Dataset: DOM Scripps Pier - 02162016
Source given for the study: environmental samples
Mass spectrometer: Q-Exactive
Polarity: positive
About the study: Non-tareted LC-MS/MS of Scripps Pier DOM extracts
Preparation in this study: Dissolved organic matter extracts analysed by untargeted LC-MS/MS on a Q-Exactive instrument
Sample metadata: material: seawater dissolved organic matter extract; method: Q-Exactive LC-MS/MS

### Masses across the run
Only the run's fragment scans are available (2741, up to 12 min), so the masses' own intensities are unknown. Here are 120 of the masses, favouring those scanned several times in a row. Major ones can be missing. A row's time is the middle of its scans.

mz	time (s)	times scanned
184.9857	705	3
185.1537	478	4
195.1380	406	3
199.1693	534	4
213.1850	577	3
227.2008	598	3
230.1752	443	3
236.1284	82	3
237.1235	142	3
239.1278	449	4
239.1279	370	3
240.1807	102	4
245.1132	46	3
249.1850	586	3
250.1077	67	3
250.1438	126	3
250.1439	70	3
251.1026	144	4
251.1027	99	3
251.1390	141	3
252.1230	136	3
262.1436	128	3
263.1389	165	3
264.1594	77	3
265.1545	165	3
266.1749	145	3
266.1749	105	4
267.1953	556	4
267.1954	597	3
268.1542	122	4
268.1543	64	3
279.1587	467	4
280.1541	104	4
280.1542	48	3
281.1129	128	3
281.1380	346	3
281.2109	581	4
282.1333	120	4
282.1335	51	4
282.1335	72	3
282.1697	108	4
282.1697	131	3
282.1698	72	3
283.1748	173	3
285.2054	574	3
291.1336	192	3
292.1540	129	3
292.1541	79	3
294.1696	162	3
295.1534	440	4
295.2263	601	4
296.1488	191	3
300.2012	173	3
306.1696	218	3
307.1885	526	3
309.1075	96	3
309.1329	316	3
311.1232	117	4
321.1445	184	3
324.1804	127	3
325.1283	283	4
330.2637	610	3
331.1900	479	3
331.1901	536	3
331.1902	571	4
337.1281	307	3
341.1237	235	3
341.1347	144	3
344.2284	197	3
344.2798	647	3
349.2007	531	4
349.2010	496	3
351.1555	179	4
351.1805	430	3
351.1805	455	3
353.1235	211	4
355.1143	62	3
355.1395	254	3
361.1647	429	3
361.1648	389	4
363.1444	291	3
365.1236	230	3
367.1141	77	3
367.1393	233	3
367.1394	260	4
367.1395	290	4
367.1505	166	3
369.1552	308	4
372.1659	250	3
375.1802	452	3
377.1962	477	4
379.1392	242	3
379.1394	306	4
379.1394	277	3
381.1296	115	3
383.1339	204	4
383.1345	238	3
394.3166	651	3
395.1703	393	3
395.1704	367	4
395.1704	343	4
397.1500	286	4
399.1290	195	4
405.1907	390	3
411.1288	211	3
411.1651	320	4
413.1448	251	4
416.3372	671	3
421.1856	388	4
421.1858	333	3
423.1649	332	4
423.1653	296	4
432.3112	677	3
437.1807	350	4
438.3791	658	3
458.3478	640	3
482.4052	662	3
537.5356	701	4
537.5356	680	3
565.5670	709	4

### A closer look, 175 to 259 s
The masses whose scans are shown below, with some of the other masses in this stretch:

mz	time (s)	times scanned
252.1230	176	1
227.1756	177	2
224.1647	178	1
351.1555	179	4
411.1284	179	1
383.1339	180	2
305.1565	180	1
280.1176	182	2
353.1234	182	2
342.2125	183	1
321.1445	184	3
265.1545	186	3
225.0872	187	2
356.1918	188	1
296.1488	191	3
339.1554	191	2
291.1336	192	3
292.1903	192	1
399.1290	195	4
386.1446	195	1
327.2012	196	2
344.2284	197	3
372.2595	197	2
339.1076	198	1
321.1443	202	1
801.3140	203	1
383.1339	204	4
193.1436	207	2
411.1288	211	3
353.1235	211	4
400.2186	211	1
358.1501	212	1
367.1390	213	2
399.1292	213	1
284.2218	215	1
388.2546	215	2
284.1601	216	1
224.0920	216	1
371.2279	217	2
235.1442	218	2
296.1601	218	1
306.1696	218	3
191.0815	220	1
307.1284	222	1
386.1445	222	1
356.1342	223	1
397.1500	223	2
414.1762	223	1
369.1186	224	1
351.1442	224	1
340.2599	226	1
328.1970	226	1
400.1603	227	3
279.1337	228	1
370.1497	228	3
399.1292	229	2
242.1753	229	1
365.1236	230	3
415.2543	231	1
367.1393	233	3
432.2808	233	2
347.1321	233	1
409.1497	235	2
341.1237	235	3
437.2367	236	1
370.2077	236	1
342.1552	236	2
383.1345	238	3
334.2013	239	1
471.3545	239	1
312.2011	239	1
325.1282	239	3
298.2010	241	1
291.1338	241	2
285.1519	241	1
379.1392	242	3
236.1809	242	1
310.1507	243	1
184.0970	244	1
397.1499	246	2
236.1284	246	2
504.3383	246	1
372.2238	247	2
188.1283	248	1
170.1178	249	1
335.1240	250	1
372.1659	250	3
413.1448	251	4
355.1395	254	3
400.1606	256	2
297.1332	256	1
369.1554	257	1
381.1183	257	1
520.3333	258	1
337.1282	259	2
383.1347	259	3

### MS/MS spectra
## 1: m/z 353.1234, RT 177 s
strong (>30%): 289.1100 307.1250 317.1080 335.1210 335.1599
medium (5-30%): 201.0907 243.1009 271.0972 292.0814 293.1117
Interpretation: Likely calcium adduct ion: CaC15H25N2O3S+.

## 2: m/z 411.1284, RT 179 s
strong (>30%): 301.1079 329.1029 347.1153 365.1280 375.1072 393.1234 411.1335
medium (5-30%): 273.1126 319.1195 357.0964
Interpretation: Losses from the precursor: 2 H2O to 375.1072, 3 H2O to 357.0964. No confident formula. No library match.

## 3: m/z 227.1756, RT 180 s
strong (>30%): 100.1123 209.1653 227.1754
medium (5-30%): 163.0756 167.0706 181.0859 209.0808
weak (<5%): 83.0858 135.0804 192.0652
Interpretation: [M+H]+ of C12H22N2O2; best candidate, uncertain: 1,8-diazacyclotetradecane-2,7-dione, O=C1CCCCC(=O)NCCCCCCN1.
Peak assignments:
- m/z 100.1123 C6H14N+
- m/z 135.0804 C9H11O+
- m/z 209.1653 C12H21N2O+ (loss of H2O)
- m/z 227.1754 C12H23N2O2+ precursor
Chance of each structure for C12H22N2O2 [M+H]+:
- 1,8-diazacyclotetradecane-2,7-dione, O=C1CCCCC(=O)NCCCCCCN1, p=0.58
- not listed, p=0.42

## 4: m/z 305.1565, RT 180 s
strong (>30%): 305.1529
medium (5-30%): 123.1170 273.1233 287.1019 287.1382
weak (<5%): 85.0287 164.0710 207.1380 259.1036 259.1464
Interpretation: By mass alone: 123.1170 C9H15+, 85.0287 C4H5O2+. No confident formula. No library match.

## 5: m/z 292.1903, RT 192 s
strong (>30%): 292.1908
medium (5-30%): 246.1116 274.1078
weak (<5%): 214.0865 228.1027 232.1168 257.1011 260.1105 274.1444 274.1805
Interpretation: Losses from the precursor: H2O to 274.1805. No confident formula. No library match.

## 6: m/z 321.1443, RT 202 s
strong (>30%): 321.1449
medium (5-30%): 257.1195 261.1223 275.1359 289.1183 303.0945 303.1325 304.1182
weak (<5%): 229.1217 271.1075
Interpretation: Best ion formula, uncertain: C16H21N2O5+.
Peak assignments:
- m/z 229.1217 C15H17O2+ (loss of CH4N2O3)
- m/z 271.1075 C15H15N2O3+
- m/z 289.1183 C15H17N2O4+ (loss of CH4O)
- m/z 304.1182 C16H18NO5+ (loss of NH3)
- m/z 321.1449 C16H21N2O5+ precursor

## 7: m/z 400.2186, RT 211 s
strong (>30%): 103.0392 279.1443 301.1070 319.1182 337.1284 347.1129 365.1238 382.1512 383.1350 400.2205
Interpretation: Ion C16H34NO10+, likely [M+NH4]+ of C16H30O10; structure open. Much of the strong signal is not assigned to this ion.

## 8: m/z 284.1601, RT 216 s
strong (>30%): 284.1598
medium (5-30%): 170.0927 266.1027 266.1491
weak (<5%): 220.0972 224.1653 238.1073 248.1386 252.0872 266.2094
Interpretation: Best ion formula, uncertain: C13H22N3O4+.

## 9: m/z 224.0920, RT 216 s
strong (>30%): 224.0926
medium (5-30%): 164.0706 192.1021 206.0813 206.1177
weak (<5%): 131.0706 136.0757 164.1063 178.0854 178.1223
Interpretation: Ion C11H14NO4+, likely [M+H]+ of C11H13NO4; structure open.
Peak assignments:
- m/z 131.0706 C6H11O3+ (loss of C5H3NO)
- m/z 136.0757 C8H10NO+ (loss of C3H4O3)
- m/z 164.0706 C9H10NO2+ (loss of C2H4O2)
- m/z 206.0813 C11H12NO3+ (loss of H2O)
- m/z 224.0926 C11H14NO4+ precursor

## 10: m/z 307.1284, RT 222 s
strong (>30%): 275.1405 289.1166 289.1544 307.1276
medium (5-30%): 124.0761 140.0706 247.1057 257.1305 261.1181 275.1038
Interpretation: Best ion formula, uncertain: C15H19N2O5+. This scan alone may not settle the call.

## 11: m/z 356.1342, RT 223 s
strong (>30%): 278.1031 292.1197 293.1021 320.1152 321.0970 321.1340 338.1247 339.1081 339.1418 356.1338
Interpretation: Ion C16H22NO8+, likely [M+H]+ of C16H21NO8; structure open.
Peak assignments:
- m/z 278.1031 C14H16NO5+ (loss of C2H6O3)
- m/z 293.1021 C15H17O6+ (loss of CH5NO2)
- m/z 321.0970 C16H17O7+ (loss of H2O + NH3)
- m/z 338.1247 C16H20NO7+ (loss of H2O)
- m/z 339.1081 C16H19O8+ (loss of NH3)
- m/z 356.1338 C16H22NO8+ precursor

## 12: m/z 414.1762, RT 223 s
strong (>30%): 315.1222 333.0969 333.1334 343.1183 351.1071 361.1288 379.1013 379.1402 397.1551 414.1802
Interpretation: Losses from the precursor: H2O + NH3 to 379.1402. No confident formula. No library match.

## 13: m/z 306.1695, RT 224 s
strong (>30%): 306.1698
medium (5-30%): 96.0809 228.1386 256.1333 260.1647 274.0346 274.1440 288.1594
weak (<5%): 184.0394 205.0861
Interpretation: Ion C17H24NO4+, likely [M+H]+ of C17H23NO4; structure open.
Peak assignments:
- m/z 96.0809 C6H10N+
- m/z 205.0861 C12H13O3+
- m/z 228.1386 C15H18NO+ (loss of C2H6O3)
- m/z 256.1333 C16H18NO2+
- m/z 260.1647 C16H22NO2+ (loss of CH2O2)
- m/z 274.1440 C16H20NO3+ (loss of CH4O)
- m/z 288.1594 C17H22NO3+ (loss of H2O)
- m/z 306.1698 C17H24NO4+ precursor

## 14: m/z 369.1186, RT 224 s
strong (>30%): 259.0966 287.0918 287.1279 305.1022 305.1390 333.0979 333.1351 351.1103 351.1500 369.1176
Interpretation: Best ion formula, uncertain: C17H21O9+.
Peak assignments:
- m/z 259.0966 C15H15O4+
- m/z 287.0918 C16H15O5+
- m/z 305.1022 C16H17O6+ (loss of CH2O2 + H2O)
- m/z 333.0979 C17H17O7+ (loss of 2 H2O)
- m/z 369.1176 C17H21O9+ precursor

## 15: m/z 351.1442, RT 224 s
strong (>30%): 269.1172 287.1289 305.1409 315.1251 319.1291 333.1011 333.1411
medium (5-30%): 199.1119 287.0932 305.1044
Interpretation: Losses from the precursor: CH2O2 + H2O to 287.1289. No confident formula. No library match.

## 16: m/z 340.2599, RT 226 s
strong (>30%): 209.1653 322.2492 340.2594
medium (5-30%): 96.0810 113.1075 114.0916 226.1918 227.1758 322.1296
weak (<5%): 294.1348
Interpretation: [M+H]+ of C18H33N3O3; best candidate, uncertain: O=C1CCCCCNC(=O)CCCCCNC(=O)CCCCCN1. Likely class: Lactams.
Peak assignments:
- m/z 96.0810 C6H10N+
- m/z 113.1075 C6H13N2+
- m/z 114.0916 C6H12NO+
- m/z 209.1653 C12H21N2O+
- m/z 226.1918 C12H24N3O+
- m/z 227.1758 C12H23N2O2+
- m/z 322.2492 C18H32N3O2+ (loss of H2O)
- m/z 340.2594 C18H34N3O3+ precursor
Chance of each structure:
- O=C1CCCCCNC(=O)CCCCCNC(=O)CCCCCN1 as [M+H]+, p=0.68
- 6-[6-(6-aminohexanoylamino)hexanoylamino]hexanoic acid, NCCCCCC(=O)NCCCCCC(=O)NCCCCCC(=O)O as [M+H-H2O]+, p=0.03
- not listed, p=0.29

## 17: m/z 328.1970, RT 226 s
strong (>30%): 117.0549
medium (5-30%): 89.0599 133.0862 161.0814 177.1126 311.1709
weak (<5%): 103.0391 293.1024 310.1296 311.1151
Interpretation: Tentatively COC(=O)COCCOCCOCCOCCOCCO or a related isomer (C13H26O8, [M+NH4]+).
Peak assignments:
- m/z 89.0599 C4H9O2+
- m/z 117.0549 C5H9O3+
- m/z 133.0862 C6H13O3+
- m/z 161.0814 C7H13O4+
- m/z 177.1126 C8H17O4+
- m/z 311.1709 C13H27O8+ (loss of NH3)
Chance of each structure for C13H26O8 [M+NH4]+:
- COC(=O)COCCOCCOCCOCCOCCO, p=0.24
- not listed, p=0.76

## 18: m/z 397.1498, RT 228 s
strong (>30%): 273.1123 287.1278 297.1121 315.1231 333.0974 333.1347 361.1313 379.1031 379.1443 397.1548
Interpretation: Losses from the precursor: CH2O2 + H2O to 333.1347. No confident formula. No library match.

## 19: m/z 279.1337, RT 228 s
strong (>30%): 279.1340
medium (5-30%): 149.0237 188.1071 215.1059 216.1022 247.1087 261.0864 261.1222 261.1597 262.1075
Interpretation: Best ion formula, uncertain: C14H19N2O4+.
Peak assignments:
- m/z 149.0237 C8H5O3+
- m/z 188.1071 C12H14NO+ (loss of C2H5NO3)
- m/z 216.1022 C13H14NO2+ (loss of CH5NO2)
- m/z 247.1087 C13H15N2O3+ (loss of CH4O)
- m/z 262.1075 C14H16NO4+ (loss of NH3)
- m/z 279.1340 C14H19N2O4+ precursor

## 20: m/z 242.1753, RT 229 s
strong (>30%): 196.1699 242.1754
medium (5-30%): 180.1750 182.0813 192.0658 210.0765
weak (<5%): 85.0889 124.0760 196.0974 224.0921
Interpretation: Ion C13H24NO3+, likely [M+H]+ of C13H23NO3; structure open.
Peak assignments:
- m/z 124.0760 C7H10NO+
- m/z 180.1750 C12H22N+ (loss of CH2O3)
- m/z 196.1699 C12H22NO+ (loss of CH2O2)
- m/z 242.1754 C13H24NO3+ precursor

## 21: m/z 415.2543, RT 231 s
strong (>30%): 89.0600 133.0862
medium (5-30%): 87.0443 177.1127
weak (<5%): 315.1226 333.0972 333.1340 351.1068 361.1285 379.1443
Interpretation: Likely Nonaethylene glycol, OCCOCCOCCOCCOCCOCCOCCOCCOCCO (C18H38O10, [M+H]+). Likely class: Organooxygen compounds.
Peak assignments:
- m/z 87.0443 C4H7O2+
- m/z 89.0600 C4H9O2+
- m/z 133.0862 C6H13O3+
- m/z 177.1127 C8H17O4+
Chance of each structure for C18H38O10 [M+H]+:
- Nonaethylene glycol, OCCOCCOCCOCCOCCOCCOCCOCCOCCO, p=0.89
- not listed, p=0.11

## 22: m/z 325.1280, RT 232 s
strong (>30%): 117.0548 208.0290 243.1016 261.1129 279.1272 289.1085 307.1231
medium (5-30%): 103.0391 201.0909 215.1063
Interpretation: Losses from the precursor: CH2O2 + H2O to 261.1129. By mass alone: 117.0548 C5H9O3+, 103.0391 C4H7O3+. No confident formula. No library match.

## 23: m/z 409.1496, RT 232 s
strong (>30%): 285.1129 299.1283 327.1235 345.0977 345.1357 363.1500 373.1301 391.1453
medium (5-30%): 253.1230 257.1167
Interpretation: No confident formula. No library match.

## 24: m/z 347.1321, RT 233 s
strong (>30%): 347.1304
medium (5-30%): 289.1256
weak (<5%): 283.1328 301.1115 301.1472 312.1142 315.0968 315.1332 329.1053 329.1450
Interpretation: Likely metal adduct ion.

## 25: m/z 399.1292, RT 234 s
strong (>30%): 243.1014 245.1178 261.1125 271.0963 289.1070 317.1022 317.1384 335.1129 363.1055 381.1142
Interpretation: Likely calcium adduct ion: CaC15H28O8Na+.

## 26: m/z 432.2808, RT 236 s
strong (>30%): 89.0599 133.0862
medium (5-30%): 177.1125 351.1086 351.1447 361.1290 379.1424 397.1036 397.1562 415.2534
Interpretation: Comes out with scan 21, and the two masses fit one molecule, C18H38O10, as [M+H]+ there and [M+NH4]+ here. So this ion is probably C18H42NO10+.
Peak assignments:
- m/z 89.0599 C4H9O2+
- m/z 133.0862 C6H13O3+
- m/z 177.1125 C8H17O4+
- m/z 415.2534 C18H39O10+ (loss of NH3)

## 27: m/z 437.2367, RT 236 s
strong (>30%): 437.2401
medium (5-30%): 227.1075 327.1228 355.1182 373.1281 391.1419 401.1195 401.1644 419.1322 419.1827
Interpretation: No confident formula. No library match.

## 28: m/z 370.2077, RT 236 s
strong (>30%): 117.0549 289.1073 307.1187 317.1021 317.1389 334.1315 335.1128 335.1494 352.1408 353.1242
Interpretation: By mass alone: 117.0549 C5H9O3+. No confident formula. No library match.

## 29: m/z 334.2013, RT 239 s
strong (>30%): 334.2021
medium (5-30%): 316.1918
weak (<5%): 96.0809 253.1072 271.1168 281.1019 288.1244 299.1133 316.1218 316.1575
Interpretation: Ion C19H28NO4+, likely [M+H]+ of C19H27NO4; structure open.

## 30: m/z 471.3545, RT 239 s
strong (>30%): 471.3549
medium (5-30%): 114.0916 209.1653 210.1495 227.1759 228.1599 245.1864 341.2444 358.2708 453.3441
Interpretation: Likely NCCCCCC(=O)NCCCCCC(=O)NCCCCCC(=O)NCCCCCC(=O)O (C24H46N4O5, [M+H]+). Likely class: Fatty Acyls.
Peak assignments:
- m/z 114.0916 C6H12NO+
- m/z 209.1653 C12H21N2O+
- m/z 210.1495 C12H20NO2+
- m/z 227.1759 C12H23N2O2+
- m/z 228.1599 C12H22NO3+
- m/z 245.1864 C12H25N2O3+
- m/z 341.2444 C18H33N2O4+
- m/z 358.2708 C18H36N3O4+
- m/z 453.3441 C24H45N4O4+ (loss of H2O)
- m/z 471.3549 C24H47N4O5+ precursor
Chance of each structure for C24H46N4O5 [M+H]+:
- NCCCCCC(=O)NCCCCCC(=O)NCCCCCC(=O)NCCCCCC(=O)O, p=0.77
- not listed, p=0.23

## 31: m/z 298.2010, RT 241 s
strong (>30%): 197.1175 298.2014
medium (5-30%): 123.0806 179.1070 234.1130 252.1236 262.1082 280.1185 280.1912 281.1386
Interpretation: Losses from the precursor: H2O to 280.1912. By mass alone: 123.0806 C8H11O+. No confident formula. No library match.

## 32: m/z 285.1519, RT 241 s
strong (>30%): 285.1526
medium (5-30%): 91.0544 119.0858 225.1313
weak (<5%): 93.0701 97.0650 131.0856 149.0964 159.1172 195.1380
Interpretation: Best ion formula, uncertain: C15H25O3S+.
Peak assignments:
- m/z 91.0544 C7H7+
- m/z 93.0701 C7H9+
- m/z 97.0650 C6H9O+
- m/z 119.0858 C9H11+
- m/z 131.0856 C10H11+
- m/z 149.0964 C10H13O+
- m/z 159.1172 C12H15+
- m/z 195.1380 C12H19O2+ (loss of C3H6OS)
- m/z 225.1313 C13H21OS+ (loss of C2H4O2)
- m/z 285.1526 C15H25O3S+ precursor

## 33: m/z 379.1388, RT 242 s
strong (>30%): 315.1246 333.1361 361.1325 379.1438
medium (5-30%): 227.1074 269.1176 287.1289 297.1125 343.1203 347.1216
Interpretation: No confident formula. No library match.

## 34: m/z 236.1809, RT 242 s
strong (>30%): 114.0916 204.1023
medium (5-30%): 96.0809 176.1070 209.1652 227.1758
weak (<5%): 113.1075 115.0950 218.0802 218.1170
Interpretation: No confident formula. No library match.

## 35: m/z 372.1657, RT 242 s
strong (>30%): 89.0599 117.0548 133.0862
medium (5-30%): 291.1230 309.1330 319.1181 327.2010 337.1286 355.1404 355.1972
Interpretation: Ion C17H26NO8+, likely [M+NH4]+ of C17H22O8; structure open.
Peak assignments:
- m/z 89.0599 C4H9O2+
- m/z 117.0548 C5H9O3+
- m/z 133.0862 C6H13O3+
- m/z 291.1230 C16H19O5+
- m/z 309.1330 C16H21O6+ (loss of CH5NO2)
- m/z 319.1181 C17H19O6+ (loss of 2 H2O + NH3)
- m/z 337.1286 C17H21O7+ (loss of H2O + NH3)
- m/z 355.1404 C17H23O8+ (loss of NH3)

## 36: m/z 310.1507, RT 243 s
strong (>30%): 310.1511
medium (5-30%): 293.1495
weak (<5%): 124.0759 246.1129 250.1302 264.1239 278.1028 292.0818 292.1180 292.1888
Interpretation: Losses from the precursor: C2H4O2 to 250.1302. No confident formula. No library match.

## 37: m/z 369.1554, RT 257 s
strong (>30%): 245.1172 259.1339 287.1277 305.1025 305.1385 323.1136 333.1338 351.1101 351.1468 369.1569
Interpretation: Ion C18H25O8+, likely [M+H]+ of C18H24O8; structure open.
Peak assignments:
- m/z 245.1172 C15H17O3+
- m/z 259.1339 C16H19O3+
- m/z 287.1277 C17H19O4+
- m/z 305.1025 C16H17O6+
- m/z 305.1385 C17H21O5+ (loss of CH2O2 + H2O)
- m/z 323.1136 C16H19O7+ (loss of C2H6O)
- m/z 333.1338 C18H21O6+ (loss of 2 H2O)
- m/z 369.1569 C18H25O8+ precursor

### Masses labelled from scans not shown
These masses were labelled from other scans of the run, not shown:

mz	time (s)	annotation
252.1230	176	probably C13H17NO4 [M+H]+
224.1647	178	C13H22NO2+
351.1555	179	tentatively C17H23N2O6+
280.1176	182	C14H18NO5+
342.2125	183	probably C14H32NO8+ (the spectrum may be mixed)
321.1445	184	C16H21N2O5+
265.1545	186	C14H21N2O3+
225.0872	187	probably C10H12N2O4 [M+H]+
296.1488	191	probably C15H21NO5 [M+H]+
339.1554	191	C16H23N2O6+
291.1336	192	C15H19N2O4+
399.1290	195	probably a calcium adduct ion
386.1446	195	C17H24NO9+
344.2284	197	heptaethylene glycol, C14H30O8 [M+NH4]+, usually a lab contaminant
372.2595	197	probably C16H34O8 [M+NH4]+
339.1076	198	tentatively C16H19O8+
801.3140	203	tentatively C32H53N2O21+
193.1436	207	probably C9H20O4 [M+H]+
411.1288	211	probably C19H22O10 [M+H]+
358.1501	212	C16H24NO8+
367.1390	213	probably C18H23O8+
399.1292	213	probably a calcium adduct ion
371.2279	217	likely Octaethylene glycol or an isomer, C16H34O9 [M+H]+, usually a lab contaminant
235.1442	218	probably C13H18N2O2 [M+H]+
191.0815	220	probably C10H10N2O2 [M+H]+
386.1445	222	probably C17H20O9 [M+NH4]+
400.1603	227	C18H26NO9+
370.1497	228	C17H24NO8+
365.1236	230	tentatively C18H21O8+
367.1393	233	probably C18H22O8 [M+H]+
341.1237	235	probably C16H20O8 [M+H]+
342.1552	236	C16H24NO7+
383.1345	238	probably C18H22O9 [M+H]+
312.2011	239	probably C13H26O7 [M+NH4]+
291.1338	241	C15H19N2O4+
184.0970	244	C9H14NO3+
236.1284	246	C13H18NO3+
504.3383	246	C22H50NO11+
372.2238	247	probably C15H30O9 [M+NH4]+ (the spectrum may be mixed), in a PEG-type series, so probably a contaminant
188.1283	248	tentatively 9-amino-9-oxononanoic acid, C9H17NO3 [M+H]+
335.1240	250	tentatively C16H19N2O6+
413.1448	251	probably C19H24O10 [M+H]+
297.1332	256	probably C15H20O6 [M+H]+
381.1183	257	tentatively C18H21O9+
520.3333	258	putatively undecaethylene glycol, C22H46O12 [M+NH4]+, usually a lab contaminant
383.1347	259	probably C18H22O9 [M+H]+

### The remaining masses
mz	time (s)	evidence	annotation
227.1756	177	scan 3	tentatively 1,8-diazacyclotetradecane-2,7-dione, C12H22N2O2 [M+H]+, usually a lab contaminant
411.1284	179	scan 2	no label
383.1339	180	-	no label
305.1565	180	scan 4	no label
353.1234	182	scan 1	probably a calcium adduct ion
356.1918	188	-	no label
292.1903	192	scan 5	no label
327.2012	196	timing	probably [M+H]+ of the molecule that gives 344.2284 (heptaethylene glycol), usually a lab contaminant
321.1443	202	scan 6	tentatively C16H21N2O5+
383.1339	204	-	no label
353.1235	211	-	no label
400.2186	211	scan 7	probably C16H30O10 [M+NH4]+ (the spectrum may be mixed)
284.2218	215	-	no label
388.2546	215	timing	probably [M+NH4]+ of the molecule that gives 371.2279 (likely Octaethylene glycol or an isomer), usually a lab contaminant
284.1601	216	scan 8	tentatively C13H22N3O4+
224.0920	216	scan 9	probably C11H13NO4 [M+H]+
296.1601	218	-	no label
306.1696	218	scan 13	probably C17H23NO4 [M+H]+
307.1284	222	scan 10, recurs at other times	tentatively C15H19N2O5+ (perhaps background, or a peak's tail)
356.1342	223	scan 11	probably C16H21NO8 [M+H]+
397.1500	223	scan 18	no label
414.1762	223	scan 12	no label
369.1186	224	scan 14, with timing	probably [M+H]+ of the molecule that gives 386.1445 (C17H20O9)
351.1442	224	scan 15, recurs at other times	no label (perhaps background, or a peak's tail)
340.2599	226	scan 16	tentatively O=C1CCCCCNC(=O)CCCCCNC(=O)CCCCCN1, C18H33N3O3 [M+H]+, usually a lab contaminant
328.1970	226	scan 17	tentatively COC(=O)COCCOCCOCCOCCOCCO or an isomer, C13H26O8 [M+NH4]+, usually a lab contaminant
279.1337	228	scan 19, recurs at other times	tentatively C14H19N2O4+ (perhaps background, or a peak's tail)
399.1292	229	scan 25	probably a calcium adduct ion
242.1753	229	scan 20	probably C13H23NO3 [M+H]+
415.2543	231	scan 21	likely Nonaethylene glycol, C18H38O10 [M+H]+, usually a lab contaminant
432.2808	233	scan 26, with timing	probably [M+NH4]+ of the molecule that gives 415.2543 (likely Nonaethylene glycol), usually a lab contaminant
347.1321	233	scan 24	probably a metal adduct ion
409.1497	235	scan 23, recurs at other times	no label (perhaps background, or a peak's tail)
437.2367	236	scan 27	no label
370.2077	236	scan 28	no label
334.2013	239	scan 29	probably C19H27NO4 [M+H]+
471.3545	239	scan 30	likely NCCCCCC(=O)NCCCCCC(=O)NCCCCCC(=O)NCCCCCC(=O)O, C24H46N4O5 [M+H]+, usually a lab contaminant
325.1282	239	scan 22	no label
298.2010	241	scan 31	no label
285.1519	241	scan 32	tentatively C15H25O3S+
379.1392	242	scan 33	no label
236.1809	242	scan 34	no label
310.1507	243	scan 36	no label
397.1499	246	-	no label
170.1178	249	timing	probably [M+H-H2O]+ of the molecule that gives 188.1283 (tentatively 9-amino-9-oxononanoic acid)
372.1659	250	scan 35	probably C17H22O8 [M+NH4]+
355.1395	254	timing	probably [M+H]+ of the molecule that gives 372.1659 (C17H22O8)
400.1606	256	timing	probably [M+NH4]+ of the molecule that gives 383.1347 (C18H22O9)
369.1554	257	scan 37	probably C18H24O8 [M+H]+
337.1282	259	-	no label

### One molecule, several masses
- At 197 s, 2 masses probably come from one molecule, heptaethylene glycol (C14H30O8), usually a lab contaminant: 344.2284 [M+NH4]+ and 327.2012 [M+H]+.
- At 217 s, 2 masses probably come from one molecule, likely Octaethylene glycol or an isomer (C16H34O9), usually a lab contaminant: 371.2279 [M+H]+ and 388.2546 [M+NH4]+.
- At 222 s, 2 masses probably come from one molecule, C17H20O9: 386.1445 [M+NH4]+ and 369.1186 [M+H]+.
- At 231 s, 2 masses probably come from one molecule, likely Nonaethylene glycol (C18H38O10), usually a lab contaminant: 415.2543 [M+H]+ and 432.2808 [M+NH4]+.
- At 248 s, 2 masses probably come from one molecule, tentatively 9-amino-9-oxononanoic acid (C9H17NO3): 188.1283 [M+H]+ and 170.1178 [M+H-H2O]+.
- At 250 s, 2 masses probably come from one molecule, C17H22O8: 372.1659 [M+NH4]+ and 355.1395 [M+H]+.
- At 259 s, 2 masses probably come from one molecule, C18H22O9: 383.1347 [M+H]+ and 400.1606 [M+NH4]+.